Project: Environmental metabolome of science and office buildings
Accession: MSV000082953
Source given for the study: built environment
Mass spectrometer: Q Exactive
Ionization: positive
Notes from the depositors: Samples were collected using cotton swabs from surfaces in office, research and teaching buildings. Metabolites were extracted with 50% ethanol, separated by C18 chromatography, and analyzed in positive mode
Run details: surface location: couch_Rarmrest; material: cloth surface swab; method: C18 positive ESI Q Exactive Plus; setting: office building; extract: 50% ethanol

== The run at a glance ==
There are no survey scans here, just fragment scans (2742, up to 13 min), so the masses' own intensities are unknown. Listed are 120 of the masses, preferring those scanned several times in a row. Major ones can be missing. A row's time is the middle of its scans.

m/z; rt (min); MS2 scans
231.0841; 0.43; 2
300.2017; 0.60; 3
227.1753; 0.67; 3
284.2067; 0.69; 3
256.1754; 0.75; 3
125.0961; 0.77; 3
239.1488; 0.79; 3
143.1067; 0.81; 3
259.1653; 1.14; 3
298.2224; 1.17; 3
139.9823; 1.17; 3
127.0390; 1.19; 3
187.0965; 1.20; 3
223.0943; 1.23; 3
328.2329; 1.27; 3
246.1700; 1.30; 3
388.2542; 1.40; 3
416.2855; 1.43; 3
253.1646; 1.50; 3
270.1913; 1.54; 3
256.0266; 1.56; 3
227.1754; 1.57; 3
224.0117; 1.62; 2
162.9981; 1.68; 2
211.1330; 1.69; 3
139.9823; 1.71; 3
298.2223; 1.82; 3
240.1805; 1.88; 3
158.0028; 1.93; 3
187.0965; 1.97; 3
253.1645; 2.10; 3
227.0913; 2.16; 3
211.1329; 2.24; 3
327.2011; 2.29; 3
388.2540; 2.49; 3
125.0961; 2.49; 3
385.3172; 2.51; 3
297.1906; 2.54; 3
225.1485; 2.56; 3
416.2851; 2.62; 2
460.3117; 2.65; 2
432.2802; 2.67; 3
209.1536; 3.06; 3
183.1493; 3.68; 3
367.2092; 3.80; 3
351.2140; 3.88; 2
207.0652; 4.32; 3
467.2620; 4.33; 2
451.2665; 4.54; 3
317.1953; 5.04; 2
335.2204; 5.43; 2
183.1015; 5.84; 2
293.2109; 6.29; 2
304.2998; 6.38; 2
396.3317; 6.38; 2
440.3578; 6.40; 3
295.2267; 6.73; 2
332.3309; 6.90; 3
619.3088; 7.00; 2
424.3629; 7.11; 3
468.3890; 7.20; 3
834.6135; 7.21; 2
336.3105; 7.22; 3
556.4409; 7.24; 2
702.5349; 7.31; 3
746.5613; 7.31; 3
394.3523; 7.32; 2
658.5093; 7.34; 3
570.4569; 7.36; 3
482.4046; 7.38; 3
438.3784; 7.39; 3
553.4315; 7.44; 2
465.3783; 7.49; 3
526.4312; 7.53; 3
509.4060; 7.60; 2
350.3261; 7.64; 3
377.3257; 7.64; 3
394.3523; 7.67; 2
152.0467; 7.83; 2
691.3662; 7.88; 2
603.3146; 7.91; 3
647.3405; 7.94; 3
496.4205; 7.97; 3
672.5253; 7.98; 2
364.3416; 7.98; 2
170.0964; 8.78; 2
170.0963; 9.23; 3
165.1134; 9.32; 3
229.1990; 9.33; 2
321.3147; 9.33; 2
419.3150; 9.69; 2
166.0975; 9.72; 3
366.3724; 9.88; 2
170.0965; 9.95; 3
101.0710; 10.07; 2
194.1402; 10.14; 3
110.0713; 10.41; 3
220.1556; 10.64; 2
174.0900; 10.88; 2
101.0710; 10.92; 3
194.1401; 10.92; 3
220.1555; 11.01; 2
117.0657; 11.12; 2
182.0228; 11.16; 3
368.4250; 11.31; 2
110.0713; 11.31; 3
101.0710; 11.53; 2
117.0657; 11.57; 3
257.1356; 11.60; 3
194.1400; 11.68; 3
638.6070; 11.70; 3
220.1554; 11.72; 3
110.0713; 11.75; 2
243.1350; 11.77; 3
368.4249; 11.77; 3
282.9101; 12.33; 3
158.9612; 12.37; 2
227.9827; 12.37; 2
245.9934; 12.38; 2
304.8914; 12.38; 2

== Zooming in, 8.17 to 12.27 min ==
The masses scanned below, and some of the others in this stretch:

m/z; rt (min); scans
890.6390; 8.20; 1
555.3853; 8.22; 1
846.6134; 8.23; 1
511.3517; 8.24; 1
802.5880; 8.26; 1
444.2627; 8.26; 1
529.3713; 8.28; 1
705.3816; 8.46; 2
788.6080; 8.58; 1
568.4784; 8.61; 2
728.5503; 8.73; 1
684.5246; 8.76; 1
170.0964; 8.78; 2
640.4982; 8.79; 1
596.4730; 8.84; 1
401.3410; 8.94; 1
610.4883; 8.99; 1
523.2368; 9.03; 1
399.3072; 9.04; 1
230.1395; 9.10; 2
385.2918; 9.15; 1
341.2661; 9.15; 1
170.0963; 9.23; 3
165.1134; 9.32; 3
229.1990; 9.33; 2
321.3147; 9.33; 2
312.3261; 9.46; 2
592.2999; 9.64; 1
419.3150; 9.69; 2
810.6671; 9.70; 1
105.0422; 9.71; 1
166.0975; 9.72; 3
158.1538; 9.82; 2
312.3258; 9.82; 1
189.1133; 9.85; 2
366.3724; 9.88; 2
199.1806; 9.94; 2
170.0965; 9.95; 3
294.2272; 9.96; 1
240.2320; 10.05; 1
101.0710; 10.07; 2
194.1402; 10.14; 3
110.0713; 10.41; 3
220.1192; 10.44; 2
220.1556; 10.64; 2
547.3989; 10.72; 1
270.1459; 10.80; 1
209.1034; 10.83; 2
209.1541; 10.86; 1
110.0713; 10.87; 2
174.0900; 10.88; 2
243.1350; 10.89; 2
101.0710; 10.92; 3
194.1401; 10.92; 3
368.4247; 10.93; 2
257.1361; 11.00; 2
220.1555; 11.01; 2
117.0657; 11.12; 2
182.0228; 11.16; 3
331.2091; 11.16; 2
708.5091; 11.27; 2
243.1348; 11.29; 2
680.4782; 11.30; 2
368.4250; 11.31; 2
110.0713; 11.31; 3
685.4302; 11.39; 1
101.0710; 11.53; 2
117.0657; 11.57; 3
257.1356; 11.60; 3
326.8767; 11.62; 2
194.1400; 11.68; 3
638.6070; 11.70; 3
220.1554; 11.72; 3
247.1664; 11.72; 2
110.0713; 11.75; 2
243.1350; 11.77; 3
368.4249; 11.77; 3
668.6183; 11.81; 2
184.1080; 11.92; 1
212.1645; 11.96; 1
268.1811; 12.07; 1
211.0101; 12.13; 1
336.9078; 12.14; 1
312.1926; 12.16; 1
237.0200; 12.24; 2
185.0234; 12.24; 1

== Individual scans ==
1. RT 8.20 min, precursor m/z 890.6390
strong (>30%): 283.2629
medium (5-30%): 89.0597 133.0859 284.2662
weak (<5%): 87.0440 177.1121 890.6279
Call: [M+NH4]+ of C44H88O16; probably CCCCCCCCCCCCCCCC(=O)OCCOCCOCCOCCOCCOCCOCCOCCOCCOCCOCCOCCOCCOCCO or a near isomer.
Peaks: 89.0597 C4H9O2+ | 133.0859 C6H13O3+ | 177.1121 C8H17O4+ | 283.2629 C18H35O2+

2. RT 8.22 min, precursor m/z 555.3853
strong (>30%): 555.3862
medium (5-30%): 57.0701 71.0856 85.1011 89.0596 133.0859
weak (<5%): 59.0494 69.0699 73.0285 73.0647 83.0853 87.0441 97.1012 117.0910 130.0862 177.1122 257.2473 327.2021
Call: Low-mass fragments fit 133.0859 C6H13O3+, 130.0862 C6H12NO2+, 117.0910 C6H13O2+, 97.1012 C7H13+, 89.0596 C4H9O2+, 87.0441 C4H7O2+, 85.1011 C6H13+, 83.0853 C6H11+, 73.0647 C4H9O+, 73.0285 C3H5O2+, 71.0856 C5H11+, 69.0699 C5H9+, 59.0494 C3H7O+, 57.0701 C4H9+. Formula: undetermined. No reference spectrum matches.

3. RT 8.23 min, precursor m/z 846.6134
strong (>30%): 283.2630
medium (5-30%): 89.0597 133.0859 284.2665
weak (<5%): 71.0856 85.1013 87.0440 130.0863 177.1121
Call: [M+NH4]+ of C42H84O15; probably CCCCCCCCCCCCCCCC(=O)OCCOCCOCCOCCOCCOCCOCCOCCOCCOCCOCCOCCOCCO or a near isomer.
Peaks: 89.0597 C4H9O2+ | 133.0859 C6H13O3+ | 177.1121 C8H17O4+ | 283.2630 C18H35O2+

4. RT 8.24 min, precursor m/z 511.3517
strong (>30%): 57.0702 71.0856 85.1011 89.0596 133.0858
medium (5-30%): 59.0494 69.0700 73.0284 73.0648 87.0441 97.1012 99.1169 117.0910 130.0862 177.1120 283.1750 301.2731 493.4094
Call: Low-mass fragments fit 133.0858 C6H13O3+, 130.0862 C6H12NO2+, 117.0910 C6H13O2+, 99.1169 C7H15+, 97.1012 C7H13+, 89.0596 C4H9O2+, 87.0441 C4H7O2+, 85.1011 C6H13+, 73.0648 C4H9O+, 73.0284 C3H5O2+, 71.0856 C5H11+, 69.0700 C5H9+, 59.0494 C3H7O+, 57.0702 C4H9+. Formula: undetermined. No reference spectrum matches.

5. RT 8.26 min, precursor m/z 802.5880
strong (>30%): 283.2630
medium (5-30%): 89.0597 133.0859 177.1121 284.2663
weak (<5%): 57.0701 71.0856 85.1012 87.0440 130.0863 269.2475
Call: [M+NH4]+ of C40H80O14; probably CCCCCCCCCCCCCCCC(=O)OCCOCCOCCOCCOCCOCCOCCOCCOCCOCCOCCOCCO or a near isomer. Likely class: Fatty Acyls.
Peaks: 89.0597 C4H9O2+ | 133.0859 C6H13O3+ | 177.1121 C8H17O4+ | 283.2630 C18H35O2+

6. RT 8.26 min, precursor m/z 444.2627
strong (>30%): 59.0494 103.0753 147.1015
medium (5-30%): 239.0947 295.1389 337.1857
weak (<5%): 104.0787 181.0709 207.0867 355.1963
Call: Low-mass fragments fit 147.1015 C7H15O3+, 103.0753 C5H11O2+, 59.0494 C3H7O+. Tentative formulas, best first: C19H42NO8S+, score 0.11. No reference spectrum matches.

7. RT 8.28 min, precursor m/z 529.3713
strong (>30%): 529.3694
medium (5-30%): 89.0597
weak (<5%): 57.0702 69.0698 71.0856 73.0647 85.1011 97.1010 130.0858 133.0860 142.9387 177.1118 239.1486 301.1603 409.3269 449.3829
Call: Ion C27H54NaO8+, likely [M+Na]+ of C27H54O8; structure open. Another ion of the same compound would help confirm this.
Peaks: 57.0702 C4H9+ | 69.0698 C5H9+ | 71.0856 C5H11+ | 73.0647 C4H9O+ | 85.1011 C6H13+ | 97.1010 C7H13+ | 239.1486 C10H23O6+ | 449.3829 C25H53O6+ | 529.3694 C27H54NaO8+ precursor

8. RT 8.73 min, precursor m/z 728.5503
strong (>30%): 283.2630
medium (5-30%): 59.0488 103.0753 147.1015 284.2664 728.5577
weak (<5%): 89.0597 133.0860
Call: Low-mass fragments fit 147.1015 C7H15O3+, 103.0753 C5H11O2+, 59.0488 C3H7O+. Tentative formulas, best first: C41H80NO5P2+, score 0.25; C37H78NO12+, score 0.11. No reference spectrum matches.

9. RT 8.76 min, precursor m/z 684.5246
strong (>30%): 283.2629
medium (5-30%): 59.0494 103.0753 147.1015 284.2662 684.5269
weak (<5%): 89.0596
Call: Tentatively CCCCCCCCCCCCCCCC(=O)OCCOCCOCCOCCOCCOCCOCCOCCOCCOC or a related isomer (C35H70O11, [M+NH4]+).
Peaks: 59.0494 C3H7O+ | 103.0753 C5H11O2+ | 147.1015 C7H15O3+ | 283.2629 C18H35O2+ | 684.5269 C35H74NO11+ precursor

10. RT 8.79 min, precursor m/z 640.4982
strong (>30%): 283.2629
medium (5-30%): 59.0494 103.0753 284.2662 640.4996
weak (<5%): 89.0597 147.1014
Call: Tentatively CCCCCCCCCCCCCCCC(=O)OCCOCCOCCOCCOCCOCCOCCOCCOC or a related isomer (C33H66O10, [M+NH4]+).
Peaks: 59.0494 C3H7O+ | 103.0753 C5H11O2+ | 147.1014 C7H15O3+ | 283.2629 C18H35O2+ | 640.4996 C33H70NO10+ precursor

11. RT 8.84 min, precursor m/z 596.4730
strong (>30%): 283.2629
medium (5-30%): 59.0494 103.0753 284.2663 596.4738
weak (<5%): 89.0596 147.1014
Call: Tentatively CCCCCCCCCCCCCCCC(=O)OCCOCCOCCOCCOCCOCCOCCOC or a related isomer (C31H62O9, [M+NH4]+).
Peaks: 59.0494 C3H7O+ | 103.0753 C5H11O2+ | 283.2629 C18H35O2+ | 596.4738 C31H66NO9+ precursor

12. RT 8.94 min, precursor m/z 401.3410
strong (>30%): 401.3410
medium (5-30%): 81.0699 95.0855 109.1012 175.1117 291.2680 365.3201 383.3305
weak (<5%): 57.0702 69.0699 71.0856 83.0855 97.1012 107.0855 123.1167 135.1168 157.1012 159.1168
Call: [M+H]+ of C27H44O2; probably 7-Oxocholesterol, CC(C)CCCC(C)C1CCC2C3C(=O)C=C4CC(O)CCC4(C)C3CCC12C or a near isomer.
Peaks: 57.0702 C4H9+ | 69.0699 C5H9+ | 71.0856 C5H11+ | 81.0699 C6H9+ | 83.0855 C6H11+ | 95.0855 C7H11+ | 97.1012 C7H13+ | 107.0855 C8H11+ | 109.1012 C8H13+ | 123.1167 C9H15+ | 135.1168 C10H15+ | 157.1012 C12H13+ | 159.1168 C12H15+ | 175.1117 C12H15O+ | 291.2680 C20H35O+ | 365.3201 C27H41+ | 383.3305 C27H43O+ | 401.3410 C27H45O2+ precursor
Structure candidates for C27H44O2 [M+H]+, most likely first: 0.17 7-Oxocholesterol, CC(C)CCCC(C)C1CCC2C3C(=O)C=C4CC(O)CCC4(C)C3CCC12C | 0.06 CC(C)CCCC(C)C1CCC2C3C(=O)C4OC45CCCCC5(C)C3CCC12C | 0.04 CC(C)CCCC(C)C1CCC2C3C(C=O)=C4CC(O)CCC4(C)C3CCC12C | 0.04 CC(C)CCCC(C)C1CCC2C3C(=O)C=C4CCCC(O)C4(C)C3CCC12C | 0.03 CC(C)CCCC(C)C1CCC2C3=C(CCC21C)C1(C)CCC(O)CC1C(=O)C3 (in silico) | 0.66 not listed

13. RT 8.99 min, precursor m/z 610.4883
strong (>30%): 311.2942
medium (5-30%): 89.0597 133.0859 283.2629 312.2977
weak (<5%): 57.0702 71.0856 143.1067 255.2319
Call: Tentatively CCCCCCCCCCCCCCCCCC(=O)OCCOCCOCCOCCOCCOCCOCCO or a related isomer (C32H64O9, [M+NH4]+).
Peaks: 283.2629 C18H35O2+ | 311.2942 C20H39O2+

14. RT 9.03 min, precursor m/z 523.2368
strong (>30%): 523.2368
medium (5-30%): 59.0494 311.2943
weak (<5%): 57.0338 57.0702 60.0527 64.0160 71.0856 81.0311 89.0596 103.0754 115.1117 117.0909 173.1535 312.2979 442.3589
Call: Tentative formulas, best first: C27H41O6P2+, score 0.56; C23H39O13+, score 0.26. The first would be C27H40O6P2 as [M+H]+. Assuming C27H41O6P2+: peaks explained: 173.1535 C10H21O2+, 117.0909 C6H13O2+, 115.1117 C7H15O+, 103.0754 C5H11O2+, 59.0494 C3H7O+, 57.0702 C4H9+. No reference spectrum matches.

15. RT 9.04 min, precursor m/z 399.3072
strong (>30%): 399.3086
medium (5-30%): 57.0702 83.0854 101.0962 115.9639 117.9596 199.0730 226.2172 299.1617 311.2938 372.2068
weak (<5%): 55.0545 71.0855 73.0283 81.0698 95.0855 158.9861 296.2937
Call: Low-mass fragments fit 101.0962 C6H13O+, 95.0855 C7H11+, 83.0854 C6H11+, 81.0698 C6H9+, 73.0283 C3H5O2+, 71.0855 C5H11+, 57.0702 C4H9+, 55.0545 C4H7+. Formula: undetermined. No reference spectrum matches.

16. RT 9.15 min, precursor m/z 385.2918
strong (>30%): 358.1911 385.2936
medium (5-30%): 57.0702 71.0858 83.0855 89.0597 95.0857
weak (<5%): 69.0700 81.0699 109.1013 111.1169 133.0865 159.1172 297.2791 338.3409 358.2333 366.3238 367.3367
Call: Low-mass fragments fit 95.0857 C7H11+, 89.0597 C4H9O2+, 83.0855 C6H11+, 81.0699 C6H9+, 71.0858 C5H11+, 57.0702 C4H9+. Formula: undetermined. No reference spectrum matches.

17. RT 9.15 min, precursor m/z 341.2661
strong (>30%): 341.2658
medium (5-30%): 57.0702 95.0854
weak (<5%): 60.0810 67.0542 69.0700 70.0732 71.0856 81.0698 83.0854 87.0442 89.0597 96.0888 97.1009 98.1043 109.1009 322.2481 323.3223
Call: Ion C18H38NaO4+, likely [M+Na]+ of C18H38O4; structure open. A better scan would help confirm this.
Peaks: 57.0702 C4H9+ | 67.0542 C5H7+ | 69.0700 C5H9+ | 71.0856 C5H11+ | 81.0698 C6H9+ | 83.0854 C6H11+ | 87.0442 C4H7O2+ | 95.0854 C7H11+ | 97.1009 C7H13+ | 109.1009 C8H13+ | 341.2658 C18H38NaO4+ precursor

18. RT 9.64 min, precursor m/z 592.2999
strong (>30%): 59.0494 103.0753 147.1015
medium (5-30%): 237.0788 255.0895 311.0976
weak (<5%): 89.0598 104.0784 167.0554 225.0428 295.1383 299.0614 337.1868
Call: Low-mass fragments fit 147.1015 C7H15O3+, 103.0753 C5H11O2+, 59.0494 C3H7O+. Formula: undetermined. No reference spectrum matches.

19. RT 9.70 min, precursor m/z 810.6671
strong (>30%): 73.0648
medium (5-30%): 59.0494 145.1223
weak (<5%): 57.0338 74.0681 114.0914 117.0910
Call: Low-mass fragments fit 145.1223 C8H17O2+, 73.0648 C4H9O+, 59.0494 C3H7O+. Formula: undetermined. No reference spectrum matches.

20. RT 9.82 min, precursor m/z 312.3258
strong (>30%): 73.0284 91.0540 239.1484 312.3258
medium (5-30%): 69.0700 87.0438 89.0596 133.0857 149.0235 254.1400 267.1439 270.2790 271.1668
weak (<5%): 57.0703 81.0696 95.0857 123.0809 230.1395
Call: Tentative composition C20H42NO+. A better scan would help confirm this.

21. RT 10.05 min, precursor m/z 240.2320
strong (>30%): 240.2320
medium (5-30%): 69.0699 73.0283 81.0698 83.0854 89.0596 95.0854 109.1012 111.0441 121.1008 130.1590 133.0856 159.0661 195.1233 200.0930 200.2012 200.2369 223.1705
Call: Tentative composition C15H30NO+.
Peaks: 69.0699 C5H9+ | 81.0698 C6H9+ | 83.0854 C6H11+ | 95.0854 C7H11+ | 109.1012 C8H13+ | 121.1008 C9H13+ | 130.1590 C8H20N+ | 200.2012 C12H26NO+ | 240.2320 C15H30NO+ precursor

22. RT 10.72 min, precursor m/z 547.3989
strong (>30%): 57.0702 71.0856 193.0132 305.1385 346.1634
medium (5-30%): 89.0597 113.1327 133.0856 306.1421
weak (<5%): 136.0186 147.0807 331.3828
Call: Ion C33H55O6+, likely [M+H]+ of C33H54O6; structure open.
Peaks: 57.0702 C4H9+ | 71.0856 C5H11+ | 113.1327 C8H17+ | 193.0132 C9H5O5+ | 305.1385 C17H21O5+

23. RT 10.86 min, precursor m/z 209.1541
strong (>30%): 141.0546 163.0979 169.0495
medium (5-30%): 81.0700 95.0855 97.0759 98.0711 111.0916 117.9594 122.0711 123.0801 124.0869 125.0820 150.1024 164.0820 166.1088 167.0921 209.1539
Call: Tentative composition C13H21O2+. The call may need more than this one scan. Some main peaks are unassigned, so the spectrum may be mixed.

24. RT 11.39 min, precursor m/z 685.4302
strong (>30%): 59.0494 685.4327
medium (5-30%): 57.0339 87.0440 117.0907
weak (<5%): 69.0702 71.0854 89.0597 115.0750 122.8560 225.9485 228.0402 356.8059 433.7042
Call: Tentative formulas, best first: C40H61O9+, score 0.77. The first would be C40H60O9 as [M+H]+. Assuming C40H61O9+: assigned ions: 117.0907 C6H13O2+, 115.0750 C6H11O2+, 87.0440 C4H7O2+, 71.0854 C5H11+, 69.0702 C5H9+, 59.0494 C3H7O+, 57.0339 C3H5O+. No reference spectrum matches.

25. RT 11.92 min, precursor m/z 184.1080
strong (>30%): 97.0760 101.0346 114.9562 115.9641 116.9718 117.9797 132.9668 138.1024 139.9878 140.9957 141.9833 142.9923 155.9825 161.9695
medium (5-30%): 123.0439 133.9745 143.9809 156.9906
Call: Tentative composition C8H14N3O2+. Another ion of the same compound would help confirm this. Some main peaks are unassigned, so the spectrum may be mixed.

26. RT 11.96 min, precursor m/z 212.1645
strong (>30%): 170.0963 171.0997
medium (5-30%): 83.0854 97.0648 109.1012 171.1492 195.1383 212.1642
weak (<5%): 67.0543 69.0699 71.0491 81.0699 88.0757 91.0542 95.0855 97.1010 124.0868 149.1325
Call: Tentative composition C12H22NO2+. Some main peaks are unassigned, so the spectrum may be mixed.

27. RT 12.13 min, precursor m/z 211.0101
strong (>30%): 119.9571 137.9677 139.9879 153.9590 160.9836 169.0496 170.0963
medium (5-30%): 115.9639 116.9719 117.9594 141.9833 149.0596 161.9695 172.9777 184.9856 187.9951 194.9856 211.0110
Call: Likely inorganic or metal-containing ion.

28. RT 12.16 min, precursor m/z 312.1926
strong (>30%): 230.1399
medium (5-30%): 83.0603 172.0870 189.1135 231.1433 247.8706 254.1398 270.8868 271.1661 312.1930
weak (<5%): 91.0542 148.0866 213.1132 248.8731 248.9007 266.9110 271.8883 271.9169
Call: Low-mass fragments fit 83.0603 C4H7N2+. Tentative formulas, best first: C16H22N7+, score 0.16. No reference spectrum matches.

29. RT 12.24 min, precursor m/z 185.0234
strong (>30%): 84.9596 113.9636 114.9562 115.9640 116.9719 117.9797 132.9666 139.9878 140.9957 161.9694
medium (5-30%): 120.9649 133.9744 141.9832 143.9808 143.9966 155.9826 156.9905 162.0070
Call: Likely inorganic or metal-containing ion.

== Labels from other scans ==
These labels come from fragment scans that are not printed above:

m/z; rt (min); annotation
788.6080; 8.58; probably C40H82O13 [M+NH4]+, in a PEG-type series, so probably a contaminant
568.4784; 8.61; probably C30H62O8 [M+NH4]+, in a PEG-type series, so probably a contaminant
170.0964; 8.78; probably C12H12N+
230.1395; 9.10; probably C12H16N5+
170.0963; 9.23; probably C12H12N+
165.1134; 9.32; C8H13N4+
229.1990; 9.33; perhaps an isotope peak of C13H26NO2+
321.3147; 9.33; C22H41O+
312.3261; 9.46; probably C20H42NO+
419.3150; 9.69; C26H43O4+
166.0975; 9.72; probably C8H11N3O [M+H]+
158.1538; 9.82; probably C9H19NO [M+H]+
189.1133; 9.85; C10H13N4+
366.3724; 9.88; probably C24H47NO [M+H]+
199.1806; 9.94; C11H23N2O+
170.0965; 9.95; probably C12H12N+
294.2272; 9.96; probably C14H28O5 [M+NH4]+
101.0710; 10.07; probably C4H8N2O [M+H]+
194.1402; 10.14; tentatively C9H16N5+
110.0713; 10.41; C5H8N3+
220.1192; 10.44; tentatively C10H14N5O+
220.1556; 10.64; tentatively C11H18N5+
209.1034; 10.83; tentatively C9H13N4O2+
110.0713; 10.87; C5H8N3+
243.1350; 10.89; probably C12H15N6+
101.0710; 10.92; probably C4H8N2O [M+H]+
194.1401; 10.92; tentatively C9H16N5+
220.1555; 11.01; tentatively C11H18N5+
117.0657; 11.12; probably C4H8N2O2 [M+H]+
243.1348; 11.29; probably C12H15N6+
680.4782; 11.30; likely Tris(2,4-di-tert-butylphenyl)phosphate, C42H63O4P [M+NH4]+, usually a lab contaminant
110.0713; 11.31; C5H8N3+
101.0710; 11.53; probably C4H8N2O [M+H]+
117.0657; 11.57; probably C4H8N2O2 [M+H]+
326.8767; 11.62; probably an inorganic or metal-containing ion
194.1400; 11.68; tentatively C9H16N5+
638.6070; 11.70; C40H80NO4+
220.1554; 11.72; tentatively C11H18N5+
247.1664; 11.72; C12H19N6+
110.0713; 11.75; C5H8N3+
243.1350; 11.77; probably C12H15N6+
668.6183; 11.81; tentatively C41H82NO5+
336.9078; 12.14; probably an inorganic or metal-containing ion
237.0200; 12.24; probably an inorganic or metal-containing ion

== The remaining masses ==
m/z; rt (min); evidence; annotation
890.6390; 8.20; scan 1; likely CCCCCCCCCCCCCCCC(=O)OCCOCCOCCOCCOCCOCCOCCOCCOCCOCCOCCOCCOCCOCCO or an isomer, C44H88O16 [M+NH4]+, usually a lab contaminant
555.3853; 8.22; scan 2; no label
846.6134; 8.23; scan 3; likely CCCCCCCCCCCCCCCC(=O)OCCOCCOCCOCCOCCOCCOCCOCCOCCOCCOCCOCCOCCO or an isomer, C42H84O15 [M+NH4]+, usually a lab contaminant
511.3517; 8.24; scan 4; no label
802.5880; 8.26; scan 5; likely CCCCCCCCCCCCCCCC(=O)OCCOCCOCCOCCOCCOCCOCCOCCOCCOCCOCCOCCO or an isomer, C40H80O14 [M+NH4]+, usually a lab contaminant
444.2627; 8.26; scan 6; no label
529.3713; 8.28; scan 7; probably C27H54O8 [M+Na]+
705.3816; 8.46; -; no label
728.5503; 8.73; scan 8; no label
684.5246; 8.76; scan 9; tentatively CCCCCCCCCCCCCCCC(=O)OCCOCCOCCOCCOCCOCCOCCOCCOCCOC or an isomer, C35H70O11 [M+NH4]+, usually a lab contaminant
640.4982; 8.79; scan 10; tentatively CCCCCCCCCCCCCCCC(=O)OCCOCCOCCOCCOCCOCCOCCOCCOC or an isomer, C33H66O10 [M+NH4]+, usually a lab contaminant
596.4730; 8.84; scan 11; tentatively CCCCCCCCCCCCCCCC(=O)OCCOCCOCCOCCOCCOCCOCCOC or an isomer, C31H62O9 [M+NH4]+, usually a lab contaminant
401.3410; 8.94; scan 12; likely 7-Oxocholesterol or an isomer, C27H44O2 [M+H]+
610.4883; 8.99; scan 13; tentatively CCCCCCCCCCCCCCCCCC(=O)OCCOCCOCCOCCOCCOCCOCCO or an isomer, C32H64O9 [M+NH4]+, usually a lab contaminant
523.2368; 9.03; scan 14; no label
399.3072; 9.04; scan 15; no label
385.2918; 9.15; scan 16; no label
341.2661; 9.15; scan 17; probably C18H38O4 [M+Na]+
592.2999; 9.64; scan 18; no label
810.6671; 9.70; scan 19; no label
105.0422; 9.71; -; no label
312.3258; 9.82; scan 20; tentatively C20H42NO+
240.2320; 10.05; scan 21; tentatively C15H30NO+
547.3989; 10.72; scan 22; probably C33H54O6 [M+H]+
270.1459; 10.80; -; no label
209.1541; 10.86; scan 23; tentatively C13H21O2+ (the spectrum may be mixed)
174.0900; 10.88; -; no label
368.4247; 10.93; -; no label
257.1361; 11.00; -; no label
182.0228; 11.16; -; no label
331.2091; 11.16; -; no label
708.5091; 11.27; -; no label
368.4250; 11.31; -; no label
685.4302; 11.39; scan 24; no label
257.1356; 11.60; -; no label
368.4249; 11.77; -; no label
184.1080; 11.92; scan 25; tentatively C8H14N3O2+ (the spectrum may be mixed)
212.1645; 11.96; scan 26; tentatively C12H22NO2+ (the spectrum may be mixed)
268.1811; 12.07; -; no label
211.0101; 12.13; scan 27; probably an inorganic or metal-containing ion
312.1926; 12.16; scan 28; no label
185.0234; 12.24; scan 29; probably an inorganic or metal-containing ion